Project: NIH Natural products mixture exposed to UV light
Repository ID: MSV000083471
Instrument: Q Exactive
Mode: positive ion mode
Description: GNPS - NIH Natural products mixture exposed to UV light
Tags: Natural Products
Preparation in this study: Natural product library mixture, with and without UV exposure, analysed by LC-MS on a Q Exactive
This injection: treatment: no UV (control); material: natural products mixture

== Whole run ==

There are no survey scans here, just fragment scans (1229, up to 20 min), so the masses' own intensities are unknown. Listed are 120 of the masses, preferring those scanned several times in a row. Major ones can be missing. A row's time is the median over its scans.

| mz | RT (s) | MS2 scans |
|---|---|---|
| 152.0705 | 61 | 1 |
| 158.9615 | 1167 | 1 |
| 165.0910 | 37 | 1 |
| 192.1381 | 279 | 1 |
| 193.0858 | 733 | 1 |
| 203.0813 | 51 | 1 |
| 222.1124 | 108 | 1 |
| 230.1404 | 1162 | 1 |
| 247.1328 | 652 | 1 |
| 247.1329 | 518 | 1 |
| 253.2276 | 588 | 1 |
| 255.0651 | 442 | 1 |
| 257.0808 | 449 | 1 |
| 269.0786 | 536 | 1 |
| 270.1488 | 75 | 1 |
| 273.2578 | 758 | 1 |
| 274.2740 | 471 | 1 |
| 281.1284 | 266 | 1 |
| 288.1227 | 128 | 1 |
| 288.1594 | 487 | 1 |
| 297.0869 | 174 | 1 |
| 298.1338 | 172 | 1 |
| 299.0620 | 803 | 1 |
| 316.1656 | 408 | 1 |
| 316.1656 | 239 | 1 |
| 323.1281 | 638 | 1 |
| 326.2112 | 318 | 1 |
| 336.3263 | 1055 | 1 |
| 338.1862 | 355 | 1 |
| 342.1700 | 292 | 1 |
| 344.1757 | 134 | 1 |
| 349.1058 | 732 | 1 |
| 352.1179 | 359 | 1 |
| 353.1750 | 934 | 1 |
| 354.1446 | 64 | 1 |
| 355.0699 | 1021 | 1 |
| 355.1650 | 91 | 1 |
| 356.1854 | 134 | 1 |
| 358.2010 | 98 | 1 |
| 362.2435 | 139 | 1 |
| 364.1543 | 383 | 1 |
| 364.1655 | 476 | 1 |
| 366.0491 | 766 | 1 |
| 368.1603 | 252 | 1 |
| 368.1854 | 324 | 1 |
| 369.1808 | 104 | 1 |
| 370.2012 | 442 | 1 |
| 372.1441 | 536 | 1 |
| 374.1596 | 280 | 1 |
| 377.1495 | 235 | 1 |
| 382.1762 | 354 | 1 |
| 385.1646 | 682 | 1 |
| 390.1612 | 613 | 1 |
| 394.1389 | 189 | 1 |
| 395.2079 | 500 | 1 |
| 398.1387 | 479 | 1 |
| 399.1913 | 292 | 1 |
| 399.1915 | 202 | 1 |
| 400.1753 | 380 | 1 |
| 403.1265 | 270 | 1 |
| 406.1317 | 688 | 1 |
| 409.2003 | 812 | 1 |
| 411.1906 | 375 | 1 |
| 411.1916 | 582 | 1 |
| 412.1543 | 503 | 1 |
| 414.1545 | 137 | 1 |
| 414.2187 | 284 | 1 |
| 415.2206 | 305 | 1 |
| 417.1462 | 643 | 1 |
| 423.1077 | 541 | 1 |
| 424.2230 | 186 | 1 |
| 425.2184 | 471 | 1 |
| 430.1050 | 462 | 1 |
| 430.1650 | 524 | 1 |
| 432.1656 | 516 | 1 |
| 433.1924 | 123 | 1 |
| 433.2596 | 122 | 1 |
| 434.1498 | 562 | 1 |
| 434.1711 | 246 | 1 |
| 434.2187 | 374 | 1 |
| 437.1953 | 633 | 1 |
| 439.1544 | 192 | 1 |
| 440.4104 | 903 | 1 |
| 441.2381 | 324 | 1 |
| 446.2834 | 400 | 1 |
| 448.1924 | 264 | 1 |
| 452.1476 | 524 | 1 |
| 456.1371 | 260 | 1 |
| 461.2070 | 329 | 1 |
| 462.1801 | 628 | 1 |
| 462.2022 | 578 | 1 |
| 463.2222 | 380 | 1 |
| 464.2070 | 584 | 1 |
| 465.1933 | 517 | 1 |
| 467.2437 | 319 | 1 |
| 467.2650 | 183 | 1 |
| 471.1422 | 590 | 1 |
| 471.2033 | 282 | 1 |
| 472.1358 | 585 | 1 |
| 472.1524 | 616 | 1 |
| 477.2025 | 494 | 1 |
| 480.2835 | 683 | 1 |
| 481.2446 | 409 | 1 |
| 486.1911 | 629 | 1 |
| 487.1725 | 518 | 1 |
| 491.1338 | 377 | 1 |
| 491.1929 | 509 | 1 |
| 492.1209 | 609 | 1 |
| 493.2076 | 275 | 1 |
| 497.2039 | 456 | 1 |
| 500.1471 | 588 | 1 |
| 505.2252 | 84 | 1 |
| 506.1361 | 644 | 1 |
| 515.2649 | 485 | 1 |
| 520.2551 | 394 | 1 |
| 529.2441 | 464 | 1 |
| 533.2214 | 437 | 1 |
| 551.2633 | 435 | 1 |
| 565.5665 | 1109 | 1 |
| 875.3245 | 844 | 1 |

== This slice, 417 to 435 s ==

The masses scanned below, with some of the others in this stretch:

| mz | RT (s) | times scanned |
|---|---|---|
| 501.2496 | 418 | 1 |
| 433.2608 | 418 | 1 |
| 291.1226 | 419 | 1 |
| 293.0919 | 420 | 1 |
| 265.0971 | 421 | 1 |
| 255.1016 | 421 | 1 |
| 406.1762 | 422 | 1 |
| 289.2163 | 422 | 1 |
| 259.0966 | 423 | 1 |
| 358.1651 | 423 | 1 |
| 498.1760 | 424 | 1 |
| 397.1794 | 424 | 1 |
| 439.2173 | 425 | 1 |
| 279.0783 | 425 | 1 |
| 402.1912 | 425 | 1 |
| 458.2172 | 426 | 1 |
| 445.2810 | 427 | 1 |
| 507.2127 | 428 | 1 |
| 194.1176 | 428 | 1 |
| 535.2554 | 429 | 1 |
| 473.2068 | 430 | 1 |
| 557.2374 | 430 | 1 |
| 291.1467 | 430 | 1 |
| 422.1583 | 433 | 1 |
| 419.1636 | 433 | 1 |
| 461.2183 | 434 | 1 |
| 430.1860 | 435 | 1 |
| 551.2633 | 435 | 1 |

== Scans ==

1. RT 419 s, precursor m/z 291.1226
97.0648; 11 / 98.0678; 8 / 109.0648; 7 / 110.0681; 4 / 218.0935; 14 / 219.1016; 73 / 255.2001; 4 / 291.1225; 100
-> Tentative composition C16H19O5+. Confidence 0.69.
Peak assignments: 97.0648: C6H9O+ | 109.0648: C7H9O+ | 218.0935: C13H14O3+• | 219.1016: C13H15O3+ | 291.1225: precursor
Candidates for C16H18O5 [M+H]+, with the chance of each: 2-(8-methyl-2-oxo-4-propylchromen-7-yl)oxypropanoic acid, CCCc1cc(=O)oc2c(C)c(OC(C)C(=O)O)ccc12 (0.29) | 2-(4-butyl-2-oxochromen-7-yl)oxypropanoic acid, CCCCc1cc(=O)oc2cc(OC(C)C(=O)O)ccc12 (0.16) | 2-(7-methyl-2-oxo-4-propylchromen-5-yl)oxypropanoic acid, CCCc1cc(=O)oc2cc(C)cc(OC(C)C(=O)O)c12 (0.03) | 2-(4-methyl-2-oxo-3-propylchromen-7-yl)oxypropanoic acid, CCCc1c(C)c2ccc(OC(C)C(=O)O)cc2oc1=O (0.03) | none of these (0.49)

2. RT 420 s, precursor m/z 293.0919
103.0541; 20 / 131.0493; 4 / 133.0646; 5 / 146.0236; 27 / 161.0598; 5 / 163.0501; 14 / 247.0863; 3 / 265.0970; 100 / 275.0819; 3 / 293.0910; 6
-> Ion formula C17H13N2O3+; adduct and structure open. Confidence 1.00. Likely class: Phenylpropanoic acids.
Peak assignments: 103.0541: C8H7+ | 133.0646: C9H9O+ | 161.0598: C10H9O2+ | 163.0501: C8H7N2O2+ | 265.0970: C16H13N2O2+ | 293.0910: precursor

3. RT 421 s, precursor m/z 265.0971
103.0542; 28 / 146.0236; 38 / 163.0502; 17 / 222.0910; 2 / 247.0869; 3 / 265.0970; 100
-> Ion formula C16H13N2O2+; adduct and structure open. Confidence 1.00.
Peak assignments: 103.0542: C8H7+ | 163.0502: C8H7N2O2+ | 222.0910: C15H12NO+ | 247.0869: C16H11N2O+ | 265.0970: precursor

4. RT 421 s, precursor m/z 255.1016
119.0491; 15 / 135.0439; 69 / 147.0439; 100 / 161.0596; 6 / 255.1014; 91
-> Likely formula C16H14O3 ([M+H]+, ion C16H15O3+). Confidence 0.88.
Peak assignments: 119.0491: C8H7O+ | 135.0439: C8H7O2+ | 147.0439: C9H7O2+ | 161.0596: C10H9O2+ | 255.1014: precursor

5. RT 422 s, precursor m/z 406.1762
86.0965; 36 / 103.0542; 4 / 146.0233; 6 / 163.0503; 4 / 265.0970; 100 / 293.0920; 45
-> Tentative composition C23H24N3O4+. Confidence 0.71.
Peak assignments: 86.0965: C5H12N+ | 265.0970: C16H13N2O2+ | 293.0920: C17H13N2O3+
Candidates for C23H25N3O5 [M+H-H2O]+, with the chance of each: CCC(C)C(NC(=O)C(Cc1ccccc1)n1c(=O)[nH]c2ccccc2c1=O)C(=O)O (0.21) | CC(C)CC(NC(=O)C(Cc1ccccc1)n1c(=O)[nH]c2ccccc2c1=O)C(=O)O (0.05) | none of these (0.74)

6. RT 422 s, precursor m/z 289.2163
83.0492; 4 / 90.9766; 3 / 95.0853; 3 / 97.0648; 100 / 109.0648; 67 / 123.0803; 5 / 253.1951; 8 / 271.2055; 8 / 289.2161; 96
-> [M+H]+, C19H28O2, CC12CCC(=O)C=C1CCC1C2CCC2(C)C(O)CCC12, Testosterone [level 2]. (Lipids and lipid-like molecules / Steroids and steroid derivatives).
Peak assignments: 83.0492: C5H7O+ | 95.0853: C7H11+ | 97.0648: C6H9O+ | 109.0648: C7H9O+ | 123.0803: C8H11O+ | 253.1951: C19H25+ | 271.2055: C19H27O+ | 289.2161: precursor

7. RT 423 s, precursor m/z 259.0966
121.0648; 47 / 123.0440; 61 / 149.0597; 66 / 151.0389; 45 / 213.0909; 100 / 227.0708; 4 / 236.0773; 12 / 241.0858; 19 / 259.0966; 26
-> [M+H]+ of C15H14O4. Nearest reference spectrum Ononetin, COc1ccc(CC(=O)c2ccc(O)cc2O)cc1; the fit is partial, so an isomer is as likely. Belongs to Phenylpropanoids and polyketides / Stilbenes.
Peak assignments: 121.0648: C8H9O+ | 123.0440: C7H7O2+ | 149.0597: C9H9O2+ | 151.0389: C8H7O3+ | 213.0909: C14H13O2+ | 241.0858: C15H13O3+ | 259.0966: precursor

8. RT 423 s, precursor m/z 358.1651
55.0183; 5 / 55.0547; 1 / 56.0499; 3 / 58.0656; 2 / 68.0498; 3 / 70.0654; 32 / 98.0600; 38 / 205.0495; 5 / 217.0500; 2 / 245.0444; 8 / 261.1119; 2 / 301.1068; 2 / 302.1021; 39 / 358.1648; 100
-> Ion formula C20H24NO5+; adduct and structure open. Confidence 1.00. Likely class: Coumarins and derivatives.
Peak assignments: 55.0183: C3H3O+ | 56.0499: C3H6N+ | 58.0656: C3H8N+ | 68.0498: C4H6N+ | 70.0654: C4H8N+ | 98.0600: C5H8NO+ | 205.0495: C11H9O4+ | 217.0500: C12H9O4+ | 245.0444: C13H9O5+ | 261.1119: C15H17O4+ | 301.1068: C17H17O5+ | 302.1021: C16H16NO5+ | 358.1648: precursor

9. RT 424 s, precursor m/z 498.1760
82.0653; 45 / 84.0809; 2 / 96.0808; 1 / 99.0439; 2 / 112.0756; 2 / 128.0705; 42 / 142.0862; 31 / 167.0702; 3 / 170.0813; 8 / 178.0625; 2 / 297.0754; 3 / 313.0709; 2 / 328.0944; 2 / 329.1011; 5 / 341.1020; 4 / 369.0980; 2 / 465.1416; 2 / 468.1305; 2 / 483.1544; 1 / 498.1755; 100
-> Tentatively COc1cc(C=C2Oc3cc(OCC(=O)N4CCC(C(=O)O)CC4)ccc3C2=O)cc(OC)c1OC or a related isomer (C26H27NO9, [M+H]+). Confidence 0.51. Likely class: Aurone flavonoids.
Peak assignments: 82.0653: C5H8N+ | 84.0809: C5H10N+ | 99.0439: C5H7O2+ | 112.0756: C6H10NO+ | 128.0705: C6H10NO2+ | 142.0862: C7H12NO2+ | 167.0702: C9H11O3+ | 170.0813: C8H12NO3+ | 297.0754: C17H13O5+ | 329.1011: C18H17O6+ | 341.1020: C19H17O6+ | 498.1755: precursor
Candidates for C26H27NO9 [M+H]+, with the chance of each: COc1cc(C=C2Oc3cc(OCC(=O)N4CCC(C(=O)O)CC4)ccc3C2=O)cc(OC)c1OC (0.31) | COc1cc(OC)c(OC)cc1C=C1Oc2cc(OCC(=O)N3CCC(C(=O)O)CC3)ccc2C1=O (0.26) | COc1ccc(C=C2Oc3cc(OCC(=O)N4CCC(C(=O)O)CC4)ccc3C2=O)c(OC)c1OC (0.11) | none of these (0.32)

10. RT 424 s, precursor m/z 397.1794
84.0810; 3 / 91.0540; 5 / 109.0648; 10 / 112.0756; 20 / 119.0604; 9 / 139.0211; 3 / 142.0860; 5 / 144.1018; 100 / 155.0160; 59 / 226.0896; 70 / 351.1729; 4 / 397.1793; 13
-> Likely formula C19H28N2O5S ([M+H]+, ion C19H29N2O5S+). Confidence 1.00. Likely class: Carboxylic acids and derivatives.
Peak assignments: 91.0540: C7H7+ | 109.0648: C7H9O+ | 112.0756: C6H10NO+ | 119.0604: C7H7N2+ | 142.0860: C7H12NO2+ | 144.1018: C7H14NO2+ | 155.0160: C7H7O2S+ | 226.0896: C11H16NO2S+ | 397.1793: precursor
Candidates for C19H28N2O5S [M+H]+, with the chance of each: COC(=O)C1CCN(C(=O)C(NS(=O)(=O)c2ccc(C)cc2)C(C)C)CC1 (in silico) (0.21) | none of these (0.79)

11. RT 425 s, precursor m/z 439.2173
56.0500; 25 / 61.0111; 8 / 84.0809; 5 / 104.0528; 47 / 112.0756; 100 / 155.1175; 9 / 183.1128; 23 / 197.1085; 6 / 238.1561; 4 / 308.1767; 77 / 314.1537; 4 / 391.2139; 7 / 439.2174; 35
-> C21H31FN4O3S, [M+H]+: CSCCC(N)C(=O)N1CCC(C(=O)NC(C)C(=O)NCc2ccc(F)cc2)CC1 or an isomer (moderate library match).
Peak assignments: 104.0528: C4H10NS+ | 112.0756: C6H10NO+ | 155.1175: C8H15N2O+ | 197.1085: C10H14FN2O+ | 238.1561: C9H21FN3O3+ | 308.1767: C16H23FN3O2+ | 391.2139: C20H28FN4O3+ | 439.2174: precursor

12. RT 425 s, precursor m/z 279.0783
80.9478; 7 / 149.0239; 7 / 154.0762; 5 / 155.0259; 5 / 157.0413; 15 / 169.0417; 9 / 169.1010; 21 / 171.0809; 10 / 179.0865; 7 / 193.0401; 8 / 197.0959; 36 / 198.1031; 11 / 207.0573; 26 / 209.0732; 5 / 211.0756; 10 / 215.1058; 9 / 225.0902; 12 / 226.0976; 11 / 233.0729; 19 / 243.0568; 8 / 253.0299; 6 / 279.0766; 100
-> Tentative composition C15H16ClO3+. Confidence 0.76.
Peak assignments: 149.0239: C8H5O3+ | 155.0259: C8H8ClO+ | 157.0413: C8H10ClO+ | 169.0417: C9H10ClO+ | 169.1010: C13H13+ | 171.0809: C12H11O+ | 197.0959: C14H13O+ | 198.1031: C14H14O+• | 207.0573: C12H12ClO+ | 209.0732: C12H14ClO+ | 211.0756: C14H11O2+ | 215.1058: C14H15O2+ | 225.0902: C15H13O2+ | 233.0729: C14H14ClO+ | 243.0568: C15H12ClO+ | 279.0766: precursor

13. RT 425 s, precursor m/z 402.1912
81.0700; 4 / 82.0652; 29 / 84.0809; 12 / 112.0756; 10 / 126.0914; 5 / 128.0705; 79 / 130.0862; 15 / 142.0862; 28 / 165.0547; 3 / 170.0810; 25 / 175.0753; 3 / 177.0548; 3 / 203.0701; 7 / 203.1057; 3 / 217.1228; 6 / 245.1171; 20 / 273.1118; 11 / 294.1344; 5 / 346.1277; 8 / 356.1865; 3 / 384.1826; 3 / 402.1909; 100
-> C22H27NO6, [M+H]+: CCCCc1cc(=O)oc2cc(C)cc(OCC(=O)N3CCC(C(=O)O)CC3)c12 or an isomer (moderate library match). (Phenylpropanoids and polyketides / Coumarins and derivatives).
Peak assignments: 112.0756: C6H10NO+ | 126.0914: C7H12NO+ | 128.0705: C6H10NO2+ | 130.0862: C6H12NO2+ | 142.0862: C7H12NO2+ | 165.0547: C9H9O3+ | 170.0810: C8H12NO3+ | 175.0753: C11H11O2+ | 177.0548: C10H9O3+ | 203.0701: C12H11O3+ | 203.1057: C13H15O2+ | 217.1228: C14H17O2+ | 245.1171: C15H17O3+ | 273.1118: C16H17O4+ | 294.1344: C15H20NO5+ | 346.1277: C18H20NO6+ | 356.1865: C21H26NO4+ | 402.1909: precursor

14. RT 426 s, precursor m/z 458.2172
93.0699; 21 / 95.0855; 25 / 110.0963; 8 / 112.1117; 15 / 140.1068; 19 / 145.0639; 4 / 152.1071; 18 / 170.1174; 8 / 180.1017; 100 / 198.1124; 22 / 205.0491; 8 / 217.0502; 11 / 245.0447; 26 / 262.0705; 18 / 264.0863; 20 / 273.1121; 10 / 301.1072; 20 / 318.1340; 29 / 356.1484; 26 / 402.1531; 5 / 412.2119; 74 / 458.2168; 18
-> Level 3: C25H31NO7 | [M+H]+ | Cc1cc(=O)oc2c3c(cc(OCC(=O)NCC4CCC(C(=O)O)CC4)c12)OC(C)(C)CC3 or isomer. (Phenylpropanoids and polyketides > Coumarins and derivatives).
Peak assignments: 95.0855: C7H11+ | 110.0963: C7H12N+ | 112.1117: C7H14N+ | 140.1068: C8H14NO+ | 152.1071: C9H14NO+ | 170.1174: C9H16NO2+ | 180.1017: C10H14NO2+ | 198.1124: C10H16NO3+ | 205.0491: C11H9O4+ | 217.0502: C12H9O4+ | 245.0447: C13H9O5+ | 262.0705: C13H12NO5+ | 264.0863: C13H14NO5+ | 273.1121: C16H17O4+ | 301.1072: C17H17O5+ | 318.1340: C17H20NO5+ | 356.1484: C20H22NO5+ | 412.2119: C24H30NO5+ | 458.2168: precursor

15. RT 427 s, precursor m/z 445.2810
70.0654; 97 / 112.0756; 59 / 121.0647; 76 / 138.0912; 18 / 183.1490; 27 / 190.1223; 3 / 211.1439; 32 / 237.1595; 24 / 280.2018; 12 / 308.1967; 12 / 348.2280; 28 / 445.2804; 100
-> [M+H]+ of C24H36N4O4; probably COc1ccccc1CNC(=O)C(NC(=O)C1CCN(C(=O)C2CCCN2)CC1)C(C)C or a near isomer. Confidence 0.88. Likely class: Carboxylic acids and derivatives.
Peak assignments: 70.0654: C4H8N+ | 112.0756: C6H10NO+ | 121.0647: C8H9O+ | 138.0912: C8H12NO+ | 183.1490: C10H19N2O+ | 211.1439: C11H19N2O2+ | 237.1595: C13H21N2O2+ | 280.2018: C15H26N3O2+ | 308.1967: C16H26N3O3+ | 348.2280: C19H30N3O3+ | 445.2804: precursor
Candidates for C24H36N4O4 [M+H]+, with the chance of each: COc1ccccc1CNC(=O)C(NC(=O)C1CCN(C(=O)C2CCCN2)CC1)C(C)C (0.35) | none of these (0.65)

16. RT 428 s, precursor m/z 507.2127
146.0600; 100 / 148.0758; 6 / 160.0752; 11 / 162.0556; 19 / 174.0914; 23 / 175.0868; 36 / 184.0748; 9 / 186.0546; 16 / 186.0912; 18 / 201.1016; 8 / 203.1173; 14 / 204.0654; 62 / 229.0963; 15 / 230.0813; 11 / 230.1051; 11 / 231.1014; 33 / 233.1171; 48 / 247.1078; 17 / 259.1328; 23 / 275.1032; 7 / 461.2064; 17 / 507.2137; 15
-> [M+H]+ of C28H30N2O7; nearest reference CCCCc1cc(=O)oc2cc(C)cc(OC(C)C(=O)NC(Cc3c[nH]c4ccc(O)cc34)C(=O)O)c12, or a close isomer. Belongs to Organic acids and derivatives > Carboxylic acids and derivatives.
Peak assignments: 146.0600: C9H8NO+ | 148.0758: C9H10NO+ | 160.0752: C10H10NO+ | 162.0556: C9H8NO2+ | 175.0868: C10H11N2O+ | 184.0748: C12H10NO+ | 186.0546: C11H8NO2+ | 186.0912: C12H12NO+ | 201.1016: C12H13N2O+ | 203.1173: C12H15N2O+ | 204.0654: C11H10NO3+ | 229.0963: C13H13N2O2+ | 230.1051: C13H14N2O2+• | 231.1014: C14H15O3+ | 233.1171: C14H17O3+ | 247.1078: C13H15N2O3+ | 259.1328: C16H19O3+ | 507.2137: precursor

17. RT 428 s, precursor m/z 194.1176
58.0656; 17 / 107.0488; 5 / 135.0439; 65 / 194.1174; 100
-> Tentatively (4-carboxyphenyl)methyl-trimethylazanium, C[N+](C)(C)Cc1ccc(C(=O)O)cc1 or a related isomer (C11H16NO2, [M]+). Confidence 0.52.
Peak assignments: 58.0656: C3H8N+ | 107.0488: C7H7O+ | 135.0439: C8H7O2+ | 194.1174: precursor
Candidates for C11H16NO2 [M]+, with the chance of each: (4-carboxyphenyl)methyl-trimethylazanium, C[N+](C)(C)Cc1ccc(C(=O)O)cc1 (0.39) | (3-carboxyphenyl)methyl-trimethylazanium, C[N+](C)(C)Cc1cccc(C(=O)O)c1 (0.06) | none of these (0.55)

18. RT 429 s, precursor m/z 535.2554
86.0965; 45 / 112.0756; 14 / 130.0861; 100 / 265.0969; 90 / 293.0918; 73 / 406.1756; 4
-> Tentatively CCC(C)C(NC(=O)C(Cc1ccccc1)n1c(=O)[nH]c2ccccc2c1=O)C(=O)N1CCC(C(=O)O)CC1 or a related isomer (C29H34N4O6, [M+H]+). Confidence 0.51. Likely class: Carboxylic acids and derivatives.
Peak assignments: 86.0965: C5H12N+ | 112.0756: C6H10NO+ | 130.0861: C6H12NO2+ | 265.0969: C16H13N2O2+ | 293.0918: C17H13N2O3+ | 406.1756: C23H24N3O4+
Candidates for C29H34N4O6 [M+H]+, with the chance of each: CCC(C)C(NC(=O)C(Cc1ccccc1)n1c(=O)[nH]c2ccccc2c1=O)C(=O)N1CCC(C(=O)O)CC1 (0.11) | CC(C)CC(NC(=O)C(Cc1ccccc1)n1c(O)nc2ccccc2c1=O)C(=O)N1CCC(C(=O)O)CC1 (0.08) | none of these (0.81)

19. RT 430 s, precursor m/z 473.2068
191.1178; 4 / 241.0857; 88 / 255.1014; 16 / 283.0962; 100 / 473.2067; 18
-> Likely formula C28H28N2O5 ([M+H]+, ion C28H29N2O5+). Confidence 1.00. Likely class: Coumarins and derivatives.
Peak assignments: 241.0857: C15H13O3+ | 255.1014: C16H15O3+ | 283.0962: C17H15O4+ | 473.2067: precursor

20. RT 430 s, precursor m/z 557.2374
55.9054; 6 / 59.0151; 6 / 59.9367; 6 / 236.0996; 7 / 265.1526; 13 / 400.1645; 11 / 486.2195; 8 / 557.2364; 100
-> Comes out with scan 18, and the two masses fit one molecule, C29H34N4O6, as [M+H]+ there and [M+Na]+ here. So this ion is probably C29H34N4NaO6+.
Peak assignments: 236.0996: C9H15N3NaO3+ | 265.1526: C12H22N2NaO3+ | 400.1645: C24H22N3O3+ | 557.2364: precursor

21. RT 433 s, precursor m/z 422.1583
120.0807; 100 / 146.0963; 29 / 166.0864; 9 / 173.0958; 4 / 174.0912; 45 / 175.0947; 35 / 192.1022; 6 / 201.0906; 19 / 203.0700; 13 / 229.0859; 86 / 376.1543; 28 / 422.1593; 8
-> [M+H]+ of C24H23NO6; probably CC(Oc1ccc2c3c(c(=O)oc2c1)CCC3)C(=O)NC(Cc1ccccc1)C(=O)O or a near isomer. Confidence 0.90. Likely class: Carboxylic acids and derivatives.
Peak assignments: 120.0807: C8H10N+ | 146.0963: C10H12N+ | 166.0864: C9H12NO2+ | 173.0958: C12H13O+ | 174.0912: C11H12NO+ | 192.1022: C11H14NO2+ | 201.0906: C13H13O2+ | 203.0700: C12H11O3+ | 229.0859: C14H13O3+ | 376.1543: C23H22NO4+ | 422.1593: precursor
Candidates for C24H23NO6 [M+H]+, with the chance of each: CC(Oc1ccc2c3c(c(=O)oc2c1)CCC3)C(=O)NC(Cc1ccccc1)C(=O)O (0.31) | none of these (0.69)

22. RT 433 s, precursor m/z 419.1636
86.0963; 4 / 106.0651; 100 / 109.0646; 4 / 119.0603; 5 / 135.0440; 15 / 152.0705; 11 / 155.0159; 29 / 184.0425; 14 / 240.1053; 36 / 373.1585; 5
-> Likely formula C21H26N2O5S ([M+H]+, ion C21H27N2O5S+). Confidence 0.99. Likely class: Carboxylic acids and derivatives.
Peak assignments: 86.0963: C5H12N+ | 106.0651: C7H8N+ | 119.0603: C7H7N2+ | 135.0440: C8H7O2+ | 152.0705: C8H10NO2+ | 155.0159: C7H7O2S+ | 184.0425: C8H10NO2S+ | 240.1053: C12H18NO2S+ | 373.1585: C20H25N2O3S+
Candidates for C21H26N2O5S [M+H]+, with the chance of each: Cc1ccc(S(=O)(=O)NC(CC(C)C)C(=O)NC(C(=O)O)c2ccccc2)cc1 (in silico) (0.21) | none of these (0.79)

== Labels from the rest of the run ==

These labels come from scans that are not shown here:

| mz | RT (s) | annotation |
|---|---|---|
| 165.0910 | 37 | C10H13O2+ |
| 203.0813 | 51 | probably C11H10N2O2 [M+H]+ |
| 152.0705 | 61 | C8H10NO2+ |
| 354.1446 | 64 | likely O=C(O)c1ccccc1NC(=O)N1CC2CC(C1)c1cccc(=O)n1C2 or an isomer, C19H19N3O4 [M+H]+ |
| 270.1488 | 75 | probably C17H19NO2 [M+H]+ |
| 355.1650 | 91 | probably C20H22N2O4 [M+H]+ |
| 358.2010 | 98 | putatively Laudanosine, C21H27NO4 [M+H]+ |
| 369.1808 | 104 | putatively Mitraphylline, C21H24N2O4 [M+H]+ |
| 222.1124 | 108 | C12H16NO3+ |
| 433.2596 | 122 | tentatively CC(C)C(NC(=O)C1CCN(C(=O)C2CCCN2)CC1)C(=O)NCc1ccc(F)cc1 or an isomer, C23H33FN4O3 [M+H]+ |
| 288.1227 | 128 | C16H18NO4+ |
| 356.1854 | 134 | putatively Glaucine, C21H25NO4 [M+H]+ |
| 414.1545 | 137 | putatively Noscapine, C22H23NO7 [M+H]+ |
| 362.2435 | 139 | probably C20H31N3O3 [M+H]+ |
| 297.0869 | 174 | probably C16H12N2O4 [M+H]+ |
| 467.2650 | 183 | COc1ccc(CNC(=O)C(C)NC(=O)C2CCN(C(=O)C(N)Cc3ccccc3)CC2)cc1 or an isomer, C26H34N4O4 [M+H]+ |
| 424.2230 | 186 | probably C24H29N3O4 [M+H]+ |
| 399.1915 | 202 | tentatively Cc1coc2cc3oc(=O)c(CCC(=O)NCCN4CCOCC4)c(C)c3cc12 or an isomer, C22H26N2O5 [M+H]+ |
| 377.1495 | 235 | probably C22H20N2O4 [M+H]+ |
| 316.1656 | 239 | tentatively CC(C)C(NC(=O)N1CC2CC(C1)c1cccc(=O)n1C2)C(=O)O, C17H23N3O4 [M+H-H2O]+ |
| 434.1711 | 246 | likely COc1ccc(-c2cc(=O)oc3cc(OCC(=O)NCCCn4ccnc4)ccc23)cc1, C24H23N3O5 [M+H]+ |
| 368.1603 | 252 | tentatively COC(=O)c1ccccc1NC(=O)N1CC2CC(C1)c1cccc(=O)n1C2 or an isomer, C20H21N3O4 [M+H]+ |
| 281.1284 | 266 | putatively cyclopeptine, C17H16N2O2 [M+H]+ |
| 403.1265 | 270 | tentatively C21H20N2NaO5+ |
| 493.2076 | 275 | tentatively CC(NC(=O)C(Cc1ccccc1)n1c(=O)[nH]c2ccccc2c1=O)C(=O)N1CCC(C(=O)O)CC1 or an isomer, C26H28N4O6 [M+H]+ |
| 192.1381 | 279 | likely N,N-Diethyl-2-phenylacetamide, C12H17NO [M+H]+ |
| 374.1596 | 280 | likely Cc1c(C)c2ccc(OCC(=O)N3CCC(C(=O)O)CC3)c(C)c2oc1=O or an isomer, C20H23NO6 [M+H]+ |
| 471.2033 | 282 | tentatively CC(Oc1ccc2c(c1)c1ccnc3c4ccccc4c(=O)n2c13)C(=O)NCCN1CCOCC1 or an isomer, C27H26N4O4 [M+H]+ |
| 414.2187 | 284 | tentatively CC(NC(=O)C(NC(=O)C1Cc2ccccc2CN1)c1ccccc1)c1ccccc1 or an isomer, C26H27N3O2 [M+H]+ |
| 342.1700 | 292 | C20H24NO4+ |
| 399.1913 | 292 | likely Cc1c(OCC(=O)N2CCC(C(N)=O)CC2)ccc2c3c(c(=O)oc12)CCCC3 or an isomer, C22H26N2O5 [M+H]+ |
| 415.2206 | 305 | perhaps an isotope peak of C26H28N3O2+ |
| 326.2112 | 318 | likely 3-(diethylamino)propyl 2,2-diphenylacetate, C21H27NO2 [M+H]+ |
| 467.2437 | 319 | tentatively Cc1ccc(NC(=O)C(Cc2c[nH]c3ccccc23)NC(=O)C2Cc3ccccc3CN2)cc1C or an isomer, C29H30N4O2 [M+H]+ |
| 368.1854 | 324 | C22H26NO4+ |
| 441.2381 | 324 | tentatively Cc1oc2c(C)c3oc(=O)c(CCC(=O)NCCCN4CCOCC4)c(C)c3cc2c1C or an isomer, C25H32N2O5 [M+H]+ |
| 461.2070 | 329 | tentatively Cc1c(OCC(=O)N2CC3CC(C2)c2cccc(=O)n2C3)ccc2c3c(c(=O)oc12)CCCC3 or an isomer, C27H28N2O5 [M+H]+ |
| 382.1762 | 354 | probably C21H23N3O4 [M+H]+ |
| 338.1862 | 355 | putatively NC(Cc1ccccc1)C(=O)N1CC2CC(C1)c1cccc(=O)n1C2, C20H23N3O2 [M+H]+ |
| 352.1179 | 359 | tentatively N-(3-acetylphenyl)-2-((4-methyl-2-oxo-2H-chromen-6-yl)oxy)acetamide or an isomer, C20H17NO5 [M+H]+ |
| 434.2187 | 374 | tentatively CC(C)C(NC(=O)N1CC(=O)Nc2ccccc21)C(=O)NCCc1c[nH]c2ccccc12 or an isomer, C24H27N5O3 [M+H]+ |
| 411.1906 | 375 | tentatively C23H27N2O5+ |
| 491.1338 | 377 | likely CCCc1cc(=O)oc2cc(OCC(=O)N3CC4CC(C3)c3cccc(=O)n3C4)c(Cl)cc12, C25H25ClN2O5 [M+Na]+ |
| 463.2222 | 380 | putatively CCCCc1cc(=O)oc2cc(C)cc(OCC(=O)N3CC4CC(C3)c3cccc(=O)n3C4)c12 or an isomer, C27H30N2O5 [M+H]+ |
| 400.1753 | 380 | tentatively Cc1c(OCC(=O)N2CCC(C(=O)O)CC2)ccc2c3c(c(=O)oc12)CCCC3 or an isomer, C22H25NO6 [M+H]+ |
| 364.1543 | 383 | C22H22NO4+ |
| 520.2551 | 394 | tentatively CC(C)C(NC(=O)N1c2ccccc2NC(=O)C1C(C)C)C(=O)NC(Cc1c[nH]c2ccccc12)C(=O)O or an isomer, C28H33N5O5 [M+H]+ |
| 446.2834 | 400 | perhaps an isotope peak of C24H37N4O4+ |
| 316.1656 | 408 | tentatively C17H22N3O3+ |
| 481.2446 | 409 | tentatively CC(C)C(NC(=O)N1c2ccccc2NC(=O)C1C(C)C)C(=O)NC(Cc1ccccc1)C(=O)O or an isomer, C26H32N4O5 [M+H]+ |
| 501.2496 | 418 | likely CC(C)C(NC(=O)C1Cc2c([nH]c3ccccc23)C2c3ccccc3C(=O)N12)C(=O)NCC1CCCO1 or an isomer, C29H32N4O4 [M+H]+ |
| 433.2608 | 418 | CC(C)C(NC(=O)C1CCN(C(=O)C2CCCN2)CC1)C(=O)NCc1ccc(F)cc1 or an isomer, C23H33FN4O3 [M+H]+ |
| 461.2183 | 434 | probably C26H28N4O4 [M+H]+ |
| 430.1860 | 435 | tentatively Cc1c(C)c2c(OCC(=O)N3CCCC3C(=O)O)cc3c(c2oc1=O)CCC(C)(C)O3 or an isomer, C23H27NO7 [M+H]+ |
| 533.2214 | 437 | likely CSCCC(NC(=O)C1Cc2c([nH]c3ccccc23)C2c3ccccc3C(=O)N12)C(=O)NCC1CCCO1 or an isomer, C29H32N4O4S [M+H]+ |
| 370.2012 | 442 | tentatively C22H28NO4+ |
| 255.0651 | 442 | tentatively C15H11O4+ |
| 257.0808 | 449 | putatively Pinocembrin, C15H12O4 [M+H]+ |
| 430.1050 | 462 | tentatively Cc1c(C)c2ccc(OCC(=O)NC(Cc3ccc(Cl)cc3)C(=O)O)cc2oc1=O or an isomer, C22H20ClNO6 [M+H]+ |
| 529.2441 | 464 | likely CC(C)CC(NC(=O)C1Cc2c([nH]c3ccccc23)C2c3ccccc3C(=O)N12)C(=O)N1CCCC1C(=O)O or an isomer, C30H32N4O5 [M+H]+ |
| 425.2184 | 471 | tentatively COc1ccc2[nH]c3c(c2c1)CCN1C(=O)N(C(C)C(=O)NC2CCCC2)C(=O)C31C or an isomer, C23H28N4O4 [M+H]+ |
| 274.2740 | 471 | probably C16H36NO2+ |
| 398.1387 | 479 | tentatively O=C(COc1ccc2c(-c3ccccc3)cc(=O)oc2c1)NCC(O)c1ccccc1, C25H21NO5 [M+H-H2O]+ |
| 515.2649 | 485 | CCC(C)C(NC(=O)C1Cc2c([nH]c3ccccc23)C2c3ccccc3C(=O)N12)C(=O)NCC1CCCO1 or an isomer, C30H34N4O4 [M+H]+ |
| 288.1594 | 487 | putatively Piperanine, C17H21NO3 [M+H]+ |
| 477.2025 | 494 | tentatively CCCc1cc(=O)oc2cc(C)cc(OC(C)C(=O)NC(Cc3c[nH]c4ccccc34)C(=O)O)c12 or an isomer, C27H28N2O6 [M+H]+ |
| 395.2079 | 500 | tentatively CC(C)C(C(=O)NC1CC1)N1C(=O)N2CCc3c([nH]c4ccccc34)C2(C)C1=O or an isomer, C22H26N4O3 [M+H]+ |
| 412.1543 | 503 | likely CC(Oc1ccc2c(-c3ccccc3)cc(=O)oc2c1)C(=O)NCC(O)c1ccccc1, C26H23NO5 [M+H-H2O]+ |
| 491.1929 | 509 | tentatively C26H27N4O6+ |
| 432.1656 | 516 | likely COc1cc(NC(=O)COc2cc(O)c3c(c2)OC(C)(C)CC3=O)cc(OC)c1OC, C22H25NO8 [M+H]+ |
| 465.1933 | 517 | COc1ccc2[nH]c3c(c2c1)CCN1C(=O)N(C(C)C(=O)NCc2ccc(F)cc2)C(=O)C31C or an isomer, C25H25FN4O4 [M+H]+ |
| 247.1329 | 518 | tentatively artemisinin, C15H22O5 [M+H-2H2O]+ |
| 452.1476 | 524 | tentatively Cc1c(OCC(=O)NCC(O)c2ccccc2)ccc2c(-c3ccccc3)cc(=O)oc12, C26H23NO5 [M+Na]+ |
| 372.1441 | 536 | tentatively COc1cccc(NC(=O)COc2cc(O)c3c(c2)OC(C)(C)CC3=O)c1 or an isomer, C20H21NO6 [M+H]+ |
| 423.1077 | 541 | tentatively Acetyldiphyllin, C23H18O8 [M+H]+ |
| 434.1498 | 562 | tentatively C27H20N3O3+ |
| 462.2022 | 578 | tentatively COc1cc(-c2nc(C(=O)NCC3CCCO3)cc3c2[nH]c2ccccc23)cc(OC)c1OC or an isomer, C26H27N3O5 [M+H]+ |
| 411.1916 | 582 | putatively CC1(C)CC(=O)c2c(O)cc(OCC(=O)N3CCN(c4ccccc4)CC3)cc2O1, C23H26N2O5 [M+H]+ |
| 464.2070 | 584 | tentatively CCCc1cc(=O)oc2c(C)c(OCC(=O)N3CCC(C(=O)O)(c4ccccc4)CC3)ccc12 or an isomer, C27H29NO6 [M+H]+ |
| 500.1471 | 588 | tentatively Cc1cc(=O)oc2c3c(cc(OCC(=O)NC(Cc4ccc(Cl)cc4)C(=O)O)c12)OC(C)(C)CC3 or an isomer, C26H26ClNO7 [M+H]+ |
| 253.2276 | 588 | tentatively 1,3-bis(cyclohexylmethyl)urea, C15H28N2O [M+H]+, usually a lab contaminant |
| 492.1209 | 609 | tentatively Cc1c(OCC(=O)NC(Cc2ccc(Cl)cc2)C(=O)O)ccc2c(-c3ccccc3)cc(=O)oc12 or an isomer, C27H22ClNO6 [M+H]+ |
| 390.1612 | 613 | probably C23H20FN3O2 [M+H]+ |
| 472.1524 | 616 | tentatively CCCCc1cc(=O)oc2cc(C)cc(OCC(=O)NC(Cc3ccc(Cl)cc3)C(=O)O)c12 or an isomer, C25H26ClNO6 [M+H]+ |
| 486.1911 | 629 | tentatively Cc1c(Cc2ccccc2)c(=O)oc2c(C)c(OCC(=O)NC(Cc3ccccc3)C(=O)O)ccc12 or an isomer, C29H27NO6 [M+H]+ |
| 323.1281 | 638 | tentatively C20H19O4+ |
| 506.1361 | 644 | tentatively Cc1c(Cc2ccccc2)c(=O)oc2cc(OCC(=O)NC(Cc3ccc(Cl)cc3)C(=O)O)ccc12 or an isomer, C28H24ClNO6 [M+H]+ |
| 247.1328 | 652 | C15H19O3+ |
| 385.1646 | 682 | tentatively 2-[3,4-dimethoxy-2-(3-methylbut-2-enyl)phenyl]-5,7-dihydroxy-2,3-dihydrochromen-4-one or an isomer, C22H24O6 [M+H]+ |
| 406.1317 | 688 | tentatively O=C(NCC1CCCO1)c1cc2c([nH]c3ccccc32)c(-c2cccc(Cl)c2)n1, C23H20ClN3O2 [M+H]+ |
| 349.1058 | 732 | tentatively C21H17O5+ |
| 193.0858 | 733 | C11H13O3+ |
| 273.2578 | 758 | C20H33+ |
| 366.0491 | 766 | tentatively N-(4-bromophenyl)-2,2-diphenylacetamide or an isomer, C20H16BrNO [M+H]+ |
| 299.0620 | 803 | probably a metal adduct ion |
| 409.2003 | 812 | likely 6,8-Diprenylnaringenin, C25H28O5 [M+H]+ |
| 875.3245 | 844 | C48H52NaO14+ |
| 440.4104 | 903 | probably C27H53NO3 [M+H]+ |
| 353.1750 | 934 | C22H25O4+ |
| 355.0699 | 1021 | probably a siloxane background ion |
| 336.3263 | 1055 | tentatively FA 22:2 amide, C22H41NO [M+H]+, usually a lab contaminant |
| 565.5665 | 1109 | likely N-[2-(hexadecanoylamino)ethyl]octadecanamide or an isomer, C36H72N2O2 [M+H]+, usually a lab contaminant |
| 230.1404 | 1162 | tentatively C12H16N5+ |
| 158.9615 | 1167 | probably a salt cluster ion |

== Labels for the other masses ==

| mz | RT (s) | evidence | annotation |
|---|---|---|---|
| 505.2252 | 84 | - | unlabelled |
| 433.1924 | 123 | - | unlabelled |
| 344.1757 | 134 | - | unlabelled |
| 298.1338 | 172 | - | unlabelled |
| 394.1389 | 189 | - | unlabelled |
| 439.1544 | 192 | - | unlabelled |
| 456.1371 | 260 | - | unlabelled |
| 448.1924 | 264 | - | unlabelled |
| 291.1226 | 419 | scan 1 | tentatively C16H19O5+ |
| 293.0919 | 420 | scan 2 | C17H13N2O3+ |
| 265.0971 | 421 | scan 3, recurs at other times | C16H13N2O2+ (perhaps background, or a peak's tail) |
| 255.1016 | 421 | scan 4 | probably C16H14O3 [M+H]+ |
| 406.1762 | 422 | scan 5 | tentatively C23H24N3O4+ |
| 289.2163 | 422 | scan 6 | putatively Testosterone, C19H28O2 [M+H]+ |
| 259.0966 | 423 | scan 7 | tentatively Ononetin or an isomer, C15H14O4 [M+H]+ |
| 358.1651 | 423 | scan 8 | C20H24NO5+ |
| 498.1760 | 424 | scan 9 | tentatively COc1cc(C=C2Oc3cc(OCC(=O)N4CCC(C(=O)O)CC4)ccc3C2=O)cc(OC)c1OC or an isomer, C26H27NO9 [M+H]+ |
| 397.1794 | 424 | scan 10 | probably C19H28N2O5S [M+H]+ |
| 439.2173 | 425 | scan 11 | tentatively CSCCC(N)C(=O)N1CCC(C(=O)NC(C)C(=O)NCc2ccc(F)cc2)CC1 or an isomer, C21H31FN4O3S [M+H]+ |
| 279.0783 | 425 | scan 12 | tentatively C15H16ClO3+ |
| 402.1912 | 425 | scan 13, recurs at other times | tentatively CCCCc1cc(=O)oc2cc(C)cc(OCC(=O)N3CCC(C(=O)O)CC3)c12 or an isomer, C22H27NO6 [M+H]+ (perhaps background, or a peak's tail) |
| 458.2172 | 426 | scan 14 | tentatively Cc1cc(=O)oc2c3c(cc(OCC(=O)NCC4CCC(C(=O)O)CC4)c12)OC(C)(C)CC3 or an isomer, C25H31NO7 [M+H]+ |
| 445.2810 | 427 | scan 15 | likely COc1ccccc1CNC(=O)C(NC(=O)C1CCN(C(=O)C2CCCN2)CC1)C(C)C or an isomer, C24H36N4O4 [M+H]+ |
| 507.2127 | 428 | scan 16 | tentatively CCCCc1cc(=O)oc2cc(C)cc(OC(C)C(=O)NC(Cc3c[nH]c4ccc(O)cc34)C(=O)O)c12 or an isomer, C28H30N2O7 [M+H]+ |
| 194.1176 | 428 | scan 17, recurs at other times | tentatively (4-carboxyphenyl)methyl-trimethylazanium or an isomer, C11H16NO2 [M]+, usually a lab contaminant (perhaps background, or a peak's tail) |
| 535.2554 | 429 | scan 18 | tentatively CCC(C)C(NC(=O)C(Cc1ccccc1)n1c(=O)[nH]c2ccccc2c1=O)C(=O)N1CCC(C(=O)O)CC1 or an isomer, C29H34N4O6 [M+H]+ |
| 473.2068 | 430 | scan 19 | probably C28H28N2O5 [M+H]+ |
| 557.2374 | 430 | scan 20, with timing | probably [M+Na]+ of the molecule that gives 535.2554 (C29H34N4O6) |
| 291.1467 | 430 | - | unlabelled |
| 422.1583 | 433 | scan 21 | likely CC(Oc1ccc2c3c(c(=O)oc2c1)CCC3)C(=O)NC(Cc1ccccc1)C(=O)O or an isomer, C24H23NO6 [M+H]+ |
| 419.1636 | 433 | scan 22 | probably C21H26N2O5S [M+H]+ |
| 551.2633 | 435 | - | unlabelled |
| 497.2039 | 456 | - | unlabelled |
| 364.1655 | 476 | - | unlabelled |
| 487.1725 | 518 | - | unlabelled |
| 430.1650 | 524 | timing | probably [M+H]+ of the molecule that gives 452.1476 (C26H23NO5) |
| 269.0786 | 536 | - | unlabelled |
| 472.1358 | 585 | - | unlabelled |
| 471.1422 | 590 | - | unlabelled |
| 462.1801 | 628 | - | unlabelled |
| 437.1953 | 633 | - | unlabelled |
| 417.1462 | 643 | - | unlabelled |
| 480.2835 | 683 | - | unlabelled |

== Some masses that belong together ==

- At 429 s, 2 masses probably come from one molecule, tentatively CCC(C)C(NC(=O)C(Cc1ccccc1)n1c(=O)[nH]c2ccccc2c1=O)C(=O)N1CCC(C(=O)O)CC1 or an isomer (C29H34N4O6): 535.2554 [M+H]+ and 557.2374 [M+Na]+.
- At 524 s, 2 masses probably come from one molecule, tentatively Cc1c(OCC(=O)NCC(O)c2ccccc2)ccc2c(-c3ccccc3)cc(=O)oc12 (C26H23NO5): 452.1476 [M+Na]+ and 430.1650 [M+H]+.